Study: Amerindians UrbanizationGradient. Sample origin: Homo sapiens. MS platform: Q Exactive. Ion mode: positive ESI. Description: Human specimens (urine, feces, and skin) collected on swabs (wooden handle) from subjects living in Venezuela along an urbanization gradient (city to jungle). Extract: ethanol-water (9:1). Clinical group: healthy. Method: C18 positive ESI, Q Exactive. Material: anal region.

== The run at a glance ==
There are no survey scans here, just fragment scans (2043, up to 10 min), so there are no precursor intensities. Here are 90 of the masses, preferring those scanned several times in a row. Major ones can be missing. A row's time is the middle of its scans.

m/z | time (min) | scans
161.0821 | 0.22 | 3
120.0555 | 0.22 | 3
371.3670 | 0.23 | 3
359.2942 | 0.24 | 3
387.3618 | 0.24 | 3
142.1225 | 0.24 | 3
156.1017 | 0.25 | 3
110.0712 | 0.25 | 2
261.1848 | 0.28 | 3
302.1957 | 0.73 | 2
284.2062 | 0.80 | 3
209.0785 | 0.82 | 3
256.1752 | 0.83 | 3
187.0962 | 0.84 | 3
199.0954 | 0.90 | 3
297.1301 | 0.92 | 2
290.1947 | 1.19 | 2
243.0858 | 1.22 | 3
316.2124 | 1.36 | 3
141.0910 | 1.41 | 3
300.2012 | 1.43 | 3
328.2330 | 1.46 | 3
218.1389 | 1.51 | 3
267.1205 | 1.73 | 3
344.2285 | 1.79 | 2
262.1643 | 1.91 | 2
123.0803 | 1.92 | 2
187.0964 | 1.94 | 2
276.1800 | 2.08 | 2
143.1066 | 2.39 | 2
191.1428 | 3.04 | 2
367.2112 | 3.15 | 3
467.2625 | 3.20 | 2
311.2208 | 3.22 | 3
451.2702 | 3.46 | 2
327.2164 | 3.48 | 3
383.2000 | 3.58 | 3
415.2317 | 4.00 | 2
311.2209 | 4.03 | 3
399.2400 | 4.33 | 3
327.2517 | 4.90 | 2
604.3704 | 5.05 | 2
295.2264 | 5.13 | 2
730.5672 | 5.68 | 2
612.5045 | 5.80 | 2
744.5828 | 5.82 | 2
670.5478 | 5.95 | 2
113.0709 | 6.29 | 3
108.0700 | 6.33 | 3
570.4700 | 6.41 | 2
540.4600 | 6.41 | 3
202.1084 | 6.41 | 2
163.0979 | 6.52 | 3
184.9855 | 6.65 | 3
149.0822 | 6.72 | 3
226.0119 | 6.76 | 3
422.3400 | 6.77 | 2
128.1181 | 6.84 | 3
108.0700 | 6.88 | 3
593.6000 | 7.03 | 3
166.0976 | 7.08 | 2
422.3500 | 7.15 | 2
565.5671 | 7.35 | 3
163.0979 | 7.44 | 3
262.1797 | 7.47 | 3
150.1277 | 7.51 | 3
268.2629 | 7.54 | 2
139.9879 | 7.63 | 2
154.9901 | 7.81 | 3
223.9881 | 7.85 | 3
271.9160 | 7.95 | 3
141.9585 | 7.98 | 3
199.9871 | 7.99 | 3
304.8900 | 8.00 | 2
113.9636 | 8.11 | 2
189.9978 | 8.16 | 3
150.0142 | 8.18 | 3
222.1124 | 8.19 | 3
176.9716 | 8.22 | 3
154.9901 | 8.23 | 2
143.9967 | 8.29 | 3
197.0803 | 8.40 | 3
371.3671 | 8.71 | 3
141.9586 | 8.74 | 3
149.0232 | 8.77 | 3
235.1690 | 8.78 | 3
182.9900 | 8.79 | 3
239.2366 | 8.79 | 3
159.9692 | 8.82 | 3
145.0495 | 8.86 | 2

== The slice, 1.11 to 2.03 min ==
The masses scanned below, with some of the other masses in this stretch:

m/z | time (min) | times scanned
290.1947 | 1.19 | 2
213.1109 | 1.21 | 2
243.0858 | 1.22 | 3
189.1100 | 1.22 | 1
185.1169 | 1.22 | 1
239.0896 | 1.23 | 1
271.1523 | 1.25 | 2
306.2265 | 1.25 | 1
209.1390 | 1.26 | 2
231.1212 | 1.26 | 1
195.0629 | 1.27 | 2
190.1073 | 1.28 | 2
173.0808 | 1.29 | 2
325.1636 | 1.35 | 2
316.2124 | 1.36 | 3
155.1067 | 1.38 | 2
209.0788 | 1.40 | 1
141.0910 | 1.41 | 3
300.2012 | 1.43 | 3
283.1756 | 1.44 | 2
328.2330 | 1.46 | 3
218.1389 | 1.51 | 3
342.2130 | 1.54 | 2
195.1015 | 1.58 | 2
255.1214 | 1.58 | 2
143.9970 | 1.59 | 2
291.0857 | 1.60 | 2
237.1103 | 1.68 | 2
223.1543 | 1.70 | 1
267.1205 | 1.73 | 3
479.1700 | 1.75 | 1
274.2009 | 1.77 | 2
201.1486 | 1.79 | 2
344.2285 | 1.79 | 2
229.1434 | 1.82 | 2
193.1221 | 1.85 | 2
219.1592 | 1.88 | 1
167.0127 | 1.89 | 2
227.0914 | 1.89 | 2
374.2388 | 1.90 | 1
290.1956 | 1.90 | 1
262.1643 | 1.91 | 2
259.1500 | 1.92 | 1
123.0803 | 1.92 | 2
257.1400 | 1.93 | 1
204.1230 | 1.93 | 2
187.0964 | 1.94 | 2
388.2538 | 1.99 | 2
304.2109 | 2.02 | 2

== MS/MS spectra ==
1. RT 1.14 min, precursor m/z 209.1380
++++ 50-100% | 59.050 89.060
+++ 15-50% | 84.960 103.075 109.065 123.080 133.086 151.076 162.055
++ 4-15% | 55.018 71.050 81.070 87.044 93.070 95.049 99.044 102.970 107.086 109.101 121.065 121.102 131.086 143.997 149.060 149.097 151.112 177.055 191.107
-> [M+H]+ of C9H20O5; a weak lead is COCCOCCOCCOCCO or something close to it.
Peaks: 55.018 C3H3O+; 59.050 C3H7O+ loss of C6H14O4; 71.050 C4H7O+; 81.070 C6H9+; 87.044 C4H7O2+; 89.060 C4H9O2+ loss of C5H12O3; 93.070 C7H9+; 95.049 C6H7O+; 99.044 C5H7O2+; 103.075 C5H11O2+ loss of C4H10O3; 107.086 C8H11+; 109.065 C7H9O+; 109.101 C8H13+; 121.065 C8H9O+; 133.086 C6H13O3+ loss of C3H8O2
Candidates for C9H20O5 [M+H]+, with the chance of each: COCCOCCOCCOCCO, p=42%; none of these, p=58%

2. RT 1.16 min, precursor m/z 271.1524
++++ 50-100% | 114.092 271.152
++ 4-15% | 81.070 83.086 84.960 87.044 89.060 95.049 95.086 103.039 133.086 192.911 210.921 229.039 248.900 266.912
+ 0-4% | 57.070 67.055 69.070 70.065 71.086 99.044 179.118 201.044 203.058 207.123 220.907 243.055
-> Tentative composition C12H24NaO5+. This scan alone may not settle the call.

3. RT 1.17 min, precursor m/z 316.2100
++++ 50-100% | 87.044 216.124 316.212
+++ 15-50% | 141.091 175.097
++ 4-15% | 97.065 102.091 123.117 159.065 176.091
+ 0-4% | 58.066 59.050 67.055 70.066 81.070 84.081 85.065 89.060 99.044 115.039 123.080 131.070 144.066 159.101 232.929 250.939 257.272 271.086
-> [M+H]+ of C16H29NO5; a weak lead is COC(=O)CCC(=O)OCCN1C(C)(C)CC(O)CC1(C)C or something close to it.
Peaks: 87.044 C4H7O2+; 97.065 C6H9O+; 102.091 C5H12NO+; 123.117 C9H15+ loss of C7H15NO5; 141.091 C8H13O2+ loss of C8H17NO3; 159.065 C7H11O4+ loss of C9H19NO; 175.097 C8H15O4+ loss of C8H15NO; 176.091 C7H14NO4+ loss of C9H16O; 216.124 C10H18NO4+ loss of C6H12O; 316.212 C16H30NO5+ (precursor)
Candidates for C16H29NO5 [M+H]+, with the chance of each: COC(=O)CCC(=O)OCCN1C(C)(C)CC(O)CC1(C)C, p=21%; CC1(C)CC(O)CC(C)(C)N1CCOC(=O)CCCC(=O)O (in silico), p=4%; none of these, p=75%

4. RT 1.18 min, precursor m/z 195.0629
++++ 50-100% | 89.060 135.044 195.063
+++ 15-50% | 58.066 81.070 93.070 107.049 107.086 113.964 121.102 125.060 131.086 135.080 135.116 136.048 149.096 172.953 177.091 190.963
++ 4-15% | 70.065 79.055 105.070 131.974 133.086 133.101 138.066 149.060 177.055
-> Low-mass fragments fit 138.066 C6H8N3O+, 93.070 C7H9+, 89.060 C4H9O2+, 81.070 C6H9+, 79.055 C6H7+, 58.066 C3H8N+. Commonly read as 89.060 (polyethylene glycol unit), though other structures fit.

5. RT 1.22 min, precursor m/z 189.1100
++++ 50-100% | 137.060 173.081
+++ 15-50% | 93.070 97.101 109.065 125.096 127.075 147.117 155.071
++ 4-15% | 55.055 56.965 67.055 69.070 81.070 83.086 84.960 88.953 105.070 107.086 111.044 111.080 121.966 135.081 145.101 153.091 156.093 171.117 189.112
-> Ion C9H17O4+, likely [M+H]+ of C9H16O4; structure open.
Peaks: 55.055 C4H7+ loss of C5H10O4; 67.055 C5H7+ loss of C4H10O4; 69.070 C5H9+ loss of C4H8O4; 81.070 C6H9+ loss of C3H8O4; 83.086 C6H11+ loss of C3H6O4; 93.070 C7H9+; 97.101 C7H13+ loss of C2H4O4; 105.070 C8H9+; 107.086 C8H11+; 109.065 C7H9O+; 111.044 C6H7O2+; 111.080 C7H11O+ loss of C2H6O3; 127.075 C7H11O2+ loss of C2H6O2; 135.081 C9H11O+ loss of 3 H2O; 137.060 C8H9O2+; 153.091 C9H13O2+ loss of 2 H2O; 155.071 C8H11O3+; 173.081 C8H13O4+ loss of CH4; 189.112 C9H17O4+ (precursor)

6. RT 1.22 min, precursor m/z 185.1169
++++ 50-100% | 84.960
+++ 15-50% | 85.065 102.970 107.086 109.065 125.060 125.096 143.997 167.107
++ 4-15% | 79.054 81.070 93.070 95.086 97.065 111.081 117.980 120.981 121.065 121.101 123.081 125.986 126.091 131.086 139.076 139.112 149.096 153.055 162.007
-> Ion C10H17O3+, likely [M+H]+ of C10H16O3; structure open. Much of the strong signal is not assigned to this ion.

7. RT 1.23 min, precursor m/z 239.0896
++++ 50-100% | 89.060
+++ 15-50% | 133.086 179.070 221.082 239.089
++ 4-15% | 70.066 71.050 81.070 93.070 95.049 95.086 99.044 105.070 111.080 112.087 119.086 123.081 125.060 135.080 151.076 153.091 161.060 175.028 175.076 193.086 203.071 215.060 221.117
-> Low-mass fragments fit 133.086 C6H13O3+, 99.044 C5H7O2+, 95.086 C7H11+, 95.049 C6H7O+, 93.070 C7H9+, 89.060 C4H9O2+, 81.070 C6H9+, 71.050 C4H7O+, 70.066 C4H8N+. Commonly read as 133.086 (polyethylene glycol unit), 89.060 (polyethylene glycol unit), though other structures fit.

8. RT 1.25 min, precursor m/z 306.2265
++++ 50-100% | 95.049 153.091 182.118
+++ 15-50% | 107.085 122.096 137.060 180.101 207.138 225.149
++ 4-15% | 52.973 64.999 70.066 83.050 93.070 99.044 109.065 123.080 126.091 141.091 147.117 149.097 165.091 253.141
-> Tentative composition C15H32NO5+. This spectrum alone may not be enough to confirm it.
Peaks: 83.050 C5H7O+; 93.070 C7H9+; 95.049 C6H7O+; 99.044 C5H7O2+; 107.085 C8H11+; 109.065 C7H9O+; 137.060 C8H9O2+; 141.091 C8H13O2+; 147.117 C11H15+; 153.091 C9H13O2+; 165.091 C10H13O2+; 207.138 C13H19O2+; 225.149 C13H21O3+

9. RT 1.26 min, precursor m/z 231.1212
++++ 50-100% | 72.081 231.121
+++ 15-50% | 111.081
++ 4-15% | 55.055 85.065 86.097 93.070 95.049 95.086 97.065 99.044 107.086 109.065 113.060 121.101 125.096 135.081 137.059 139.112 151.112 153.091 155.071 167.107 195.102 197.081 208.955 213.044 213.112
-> Elutes with scan 1, and together they fit one molecule, C9H20O5, as [M+H]+ there and [M+Na]+ here. Going by this scan only: Low-mass fragments fit 155.071 C8H11O3+, 111.081 C7H11O+, 107.086 C8H11+, 99.044 C5H7O2+, 97.065 C6H9O+, 95.086 C7H11+, 95.049 C6H7O+, 93.070 C7H9+, 72.081 C4H10N+, 55.055 C4H7+.

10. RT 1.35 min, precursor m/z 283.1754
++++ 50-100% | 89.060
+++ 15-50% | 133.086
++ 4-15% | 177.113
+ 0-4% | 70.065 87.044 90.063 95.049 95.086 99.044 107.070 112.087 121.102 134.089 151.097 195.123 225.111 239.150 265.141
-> C12H26O7, seen as [M+H]+. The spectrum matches Hexaethylene glycol, OCCOCCOCCOCCOCCOCCO (MSI level 2). Regioisomers cannot be ruled out by MS2. (Organooxygen compounds).
Peaks: 87.044 C4H7O2+; 89.060 C4H9O2+ loss of C8H18O5; 133.086 C6H13O3+ loss of C6H14O4; 151.097 C6H15O4+ loss of C6H12O3; 177.113 C8H17O4+ loss of C4H10O3; 195.123 C8H19O5+ loss of C4H8O2; 239.150 C10H23O6+ loss of C2H4O

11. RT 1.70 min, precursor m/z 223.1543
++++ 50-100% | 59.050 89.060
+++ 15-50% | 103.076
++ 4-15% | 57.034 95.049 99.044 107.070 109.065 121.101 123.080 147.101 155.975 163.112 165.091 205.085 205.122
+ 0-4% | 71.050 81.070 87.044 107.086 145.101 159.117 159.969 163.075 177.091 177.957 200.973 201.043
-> [M+H]+ of C10H22O5; a weak lead is Tetraglyme, COCCOCCOCCOCCOC or something close to it. Class: Organooxygen compounds.
Peaks: 57.034 C3H5O+; 59.050 C3H7O+ loss of C7H16O4; 89.060 C4H9O2+ loss of C6H14O3; 95.049 C6H7O+; 99.044 C5H7O2+; 103.076 C5H11O2+ loss of C5H12O3; 107.070 C4H11O3+ loss of C6H12O2; 109.065 C7H9O+; 147.101 C7H15O3+ loss of C3H8O2
Candidates for C10H22O5 [M+H]+, with the chance of each: Tetraglyme, COCCOCCOCCOCCOC, p=37%; CC(O)COC(C)COCCOCCO (in silico), p=4%; none of these, p=59%

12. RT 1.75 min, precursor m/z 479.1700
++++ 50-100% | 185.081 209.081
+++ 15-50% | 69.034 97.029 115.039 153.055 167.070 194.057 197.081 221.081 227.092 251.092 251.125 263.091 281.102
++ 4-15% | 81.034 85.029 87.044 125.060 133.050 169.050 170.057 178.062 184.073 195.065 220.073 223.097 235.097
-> Ranked ion formulas (unconfirmed): C27H27O8+, score 0.81. Assuming C27H27O8+: fragments: 281.102 C14H17O6+, 263.091 C14H15O5+, 251.092 C13H15O5+, 235.097 C13H15O4+, 227.092 C11H15O5+, 223.097 C12H15O4+, 221.081 C12H13O4+, 209.081 C11H13O4+, 197.081 C10H13O4+, 195.065 C10H11O4+, 185.081 C9H13O4+, 169.050 C8H9O4+, 167.070 C9H11O3+, 153.055 C8H9O3+, 133.050 C5H9O4+, 125.060 C7H9O2+, 115.039 C5H7O3+, 97.029 C5H5O2+, 87.044 C4H7O2+, 85.029 C4H5O2+, 81.034 C5H5O+, 69.034 C4H5O+.

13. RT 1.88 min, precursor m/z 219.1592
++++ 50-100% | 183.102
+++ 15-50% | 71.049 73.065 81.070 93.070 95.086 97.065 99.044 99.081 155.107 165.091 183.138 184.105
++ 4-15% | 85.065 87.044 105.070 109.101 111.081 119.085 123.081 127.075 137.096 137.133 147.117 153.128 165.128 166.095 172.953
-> Ion C11H23O4+, likely [M+H]+ of C11H22O4; structure open.
Peaks: 71.049 C4H7O+ loss of C7H16O3; 73.065 C4H9O+ loss of C7H14O3; 81.070 C6H9+; 85.065 C5H9O+ loss of C6H14O3; 87.044 C4H7O2+ loss of C7H16O2; 93.070 C7H9+; 95.086 C7H11+; 97.065 C6H9O+; 99.044 C5H7O2+; 99.081 C6H11O+ loss of C5H12O3; 105.070 C8H9+; 109.101 C8H13+; 111.081 C7H11O+; 119.085 C9H11+; 137.096 C9H13O+; 137.133 C10H17+; 147.117 C11H15+; 153.128 C10H17O+; 155.107 C9H15O2+; 165.128 C11H17O+ loss of 3 H2O; 183.138 C11H19O2+ loss of 2 H2O

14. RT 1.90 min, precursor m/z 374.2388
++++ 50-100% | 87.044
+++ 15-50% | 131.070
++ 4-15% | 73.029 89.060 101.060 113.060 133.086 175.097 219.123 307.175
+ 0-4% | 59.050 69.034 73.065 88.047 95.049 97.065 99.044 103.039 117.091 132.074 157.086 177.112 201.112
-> Tentative composition C15H36NO9+.
Peaks: 73.029 C3H5O2+; 87.044 C4H7O2+; 89.060 C4H9O2+; 101.060 C5H9O2+; 113.060 C6H9O2+; 131.070 C6H11O3+; 133.086 C6H13O3+; 175.097 C8H15O4+; 307.175 C14H27O7+
Candidates for C15H32O9 [M+NH4]+, with the chance of each: COC(O)COCCOCCOCCOCCOCCOCCO, p=41%; none of these, p=59%

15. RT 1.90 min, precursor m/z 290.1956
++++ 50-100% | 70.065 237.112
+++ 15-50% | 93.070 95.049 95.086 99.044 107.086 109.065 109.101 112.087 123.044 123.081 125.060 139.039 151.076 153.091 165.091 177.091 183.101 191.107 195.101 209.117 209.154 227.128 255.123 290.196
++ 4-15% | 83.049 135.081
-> Ion C14H28NO5+, likely [M+H]+ of C14H27NO5; structure open. This scan alone may not settle the call.
Peaks: 70.065 C4H8N+; 83.049 C5H7O+; 93.070 C7H9+; 95.049 C6H7O+; 95.086 C7H11+ loss of C7H17NO5; 99.044 C5H7O2+ loss of C9H21NO3; 107.086 C8H11+; 109.065 C7H9O+; 109.101 C8H13+ loss of C6H15NO5; 123.044 C7H7O2+; 125.060 C7H9O2+; 135.081 C9H11O+; 139.039 C7H7O3+; 151.076 C9H11O2+; 153.091 C9H13O2+; 177.091 C11H13O2+; 191.107 C12H15O2+; 195.101 C11H15O3+; 209.117 C12H17O3+; 209.154 C13H21O2+; 227.128 C12H19O4+; 290.196 C14H28NO5+ (precursor)

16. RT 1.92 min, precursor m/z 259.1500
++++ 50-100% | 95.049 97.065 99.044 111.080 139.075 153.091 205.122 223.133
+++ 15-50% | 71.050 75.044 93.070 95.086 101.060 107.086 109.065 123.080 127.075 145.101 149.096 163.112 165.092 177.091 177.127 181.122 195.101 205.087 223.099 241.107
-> Low-mass fragments fit 145.101 C11H13+, 107.086 C8H11+, 95.086 C7H11+, 93.070 C7H9+, 75.044 C3H7O2+.

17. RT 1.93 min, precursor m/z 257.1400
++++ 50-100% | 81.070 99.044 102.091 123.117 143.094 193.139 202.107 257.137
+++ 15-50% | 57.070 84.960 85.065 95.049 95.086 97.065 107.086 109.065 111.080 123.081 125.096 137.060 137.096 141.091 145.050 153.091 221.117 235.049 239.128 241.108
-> Low-mass fragments fit 141.091 C8H13O2+, 123.117 C9H15+, 109.065 C7H9O+, 107.086 C8H11+, 102.091 C5H12NO+, 99.044 C5H7O2+, 95.086 C7H11+, 85.065 C5H9O+, 81.070 C6H9+, 57.070 C4H9+.

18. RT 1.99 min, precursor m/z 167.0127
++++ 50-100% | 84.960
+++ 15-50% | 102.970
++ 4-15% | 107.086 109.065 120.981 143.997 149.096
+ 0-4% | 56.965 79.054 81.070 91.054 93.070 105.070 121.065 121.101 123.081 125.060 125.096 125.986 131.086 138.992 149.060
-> Likely inorganic or metal-containing ion.

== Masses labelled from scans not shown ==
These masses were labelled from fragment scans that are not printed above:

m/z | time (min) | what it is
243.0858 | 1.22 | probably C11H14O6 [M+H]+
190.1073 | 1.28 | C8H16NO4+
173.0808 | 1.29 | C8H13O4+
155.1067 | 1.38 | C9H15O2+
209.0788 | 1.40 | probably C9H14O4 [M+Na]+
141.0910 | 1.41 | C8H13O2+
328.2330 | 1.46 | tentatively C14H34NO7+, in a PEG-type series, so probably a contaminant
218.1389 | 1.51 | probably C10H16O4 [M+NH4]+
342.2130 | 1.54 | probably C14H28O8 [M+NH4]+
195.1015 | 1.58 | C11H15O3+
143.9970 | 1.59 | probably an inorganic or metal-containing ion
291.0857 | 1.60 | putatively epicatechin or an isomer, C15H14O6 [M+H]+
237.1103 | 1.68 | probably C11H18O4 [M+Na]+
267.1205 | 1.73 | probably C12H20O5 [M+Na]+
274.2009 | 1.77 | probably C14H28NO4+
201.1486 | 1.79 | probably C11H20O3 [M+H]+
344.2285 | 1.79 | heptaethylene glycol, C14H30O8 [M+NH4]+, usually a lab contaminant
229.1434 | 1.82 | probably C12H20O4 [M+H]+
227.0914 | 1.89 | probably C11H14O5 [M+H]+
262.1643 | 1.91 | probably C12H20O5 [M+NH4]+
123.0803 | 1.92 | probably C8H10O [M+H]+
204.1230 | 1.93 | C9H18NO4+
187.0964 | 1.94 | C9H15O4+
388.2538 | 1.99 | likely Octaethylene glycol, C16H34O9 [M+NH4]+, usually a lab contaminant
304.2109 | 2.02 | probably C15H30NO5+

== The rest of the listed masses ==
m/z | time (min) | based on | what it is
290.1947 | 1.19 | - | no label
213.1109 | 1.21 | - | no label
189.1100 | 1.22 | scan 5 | probably C9H16O4 [M+H]+
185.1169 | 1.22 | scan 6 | probably C10H16O3 [M+H]+ (the spectrum may be mixed)
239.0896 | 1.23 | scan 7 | no label
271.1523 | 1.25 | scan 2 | tentatively C12H24NaO5+
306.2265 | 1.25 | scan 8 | tentatively C15H32NO5+
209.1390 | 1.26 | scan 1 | tentatively COCCOCCOCCOCCO or an isomer, C9H20O5 [M+H]+, usually a lab contaminant
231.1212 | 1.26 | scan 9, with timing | probably [M+Na]+ of the molecule that gives 209.1390 (tentatively COCCOCCOCCOCCO or an isomer), usually a lab contaminant
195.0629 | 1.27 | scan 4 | no label
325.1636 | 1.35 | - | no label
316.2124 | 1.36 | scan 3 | tentatively COC(=O)CCC(=O)OCCN1C(C)(C)CC(O)CC1(C)C or an isomer, C16H29NO5 [M+H]+, usually a lab contaminant
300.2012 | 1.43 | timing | probably [M+NH4]+ of the molecule that gives 283.1756 (putatively Hexaethylene glycol), usually a lab contaminant
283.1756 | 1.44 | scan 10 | putatively Hexaethylene glycol, C12H26O7 [M+H]+, usually a lab contaminant
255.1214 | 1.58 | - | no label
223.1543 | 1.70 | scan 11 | tentatively Tetraglyme or an isomer, C10H22O5 [M+H]+, usually a lab contaminant
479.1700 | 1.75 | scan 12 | no label
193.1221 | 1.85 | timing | probably [M+H-2H2O]+ of the molecule that gives 229.1434 (C12H20O4)
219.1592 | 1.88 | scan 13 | probably C11H22O4 [M+H]+
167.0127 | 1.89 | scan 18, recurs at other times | probably an inorganic or metal-containing ion (perhaps background, or a peak's tail)
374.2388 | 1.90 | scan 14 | tentatively C15H36NO9+
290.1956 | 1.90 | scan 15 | probably C14H27NO5 [M+H]+
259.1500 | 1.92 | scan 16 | no label
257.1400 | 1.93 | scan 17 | no label

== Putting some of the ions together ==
- At 1.26 min, 2 masses probably come from one molecule, tentatively COCCOCCOCCOCCO or an isomer (C9H20O5), usually a lab contaminant: 209.1390 [M+H]+ and 231.1212 [M+Na]+.
- At 1.44 min, 2 masses probably come from one molecule, putatively Hexaethylene glycol (C12H26O7), usually a lab contaminant: 283.1756 [M+H]+ and 300.2012 [M+NH4]+.
- At 1.82 min, 2 masses probably come from one molecule, C12H20O4: 229.1434 [M+H]+ and 193.1221 [M+H-2H2O]+.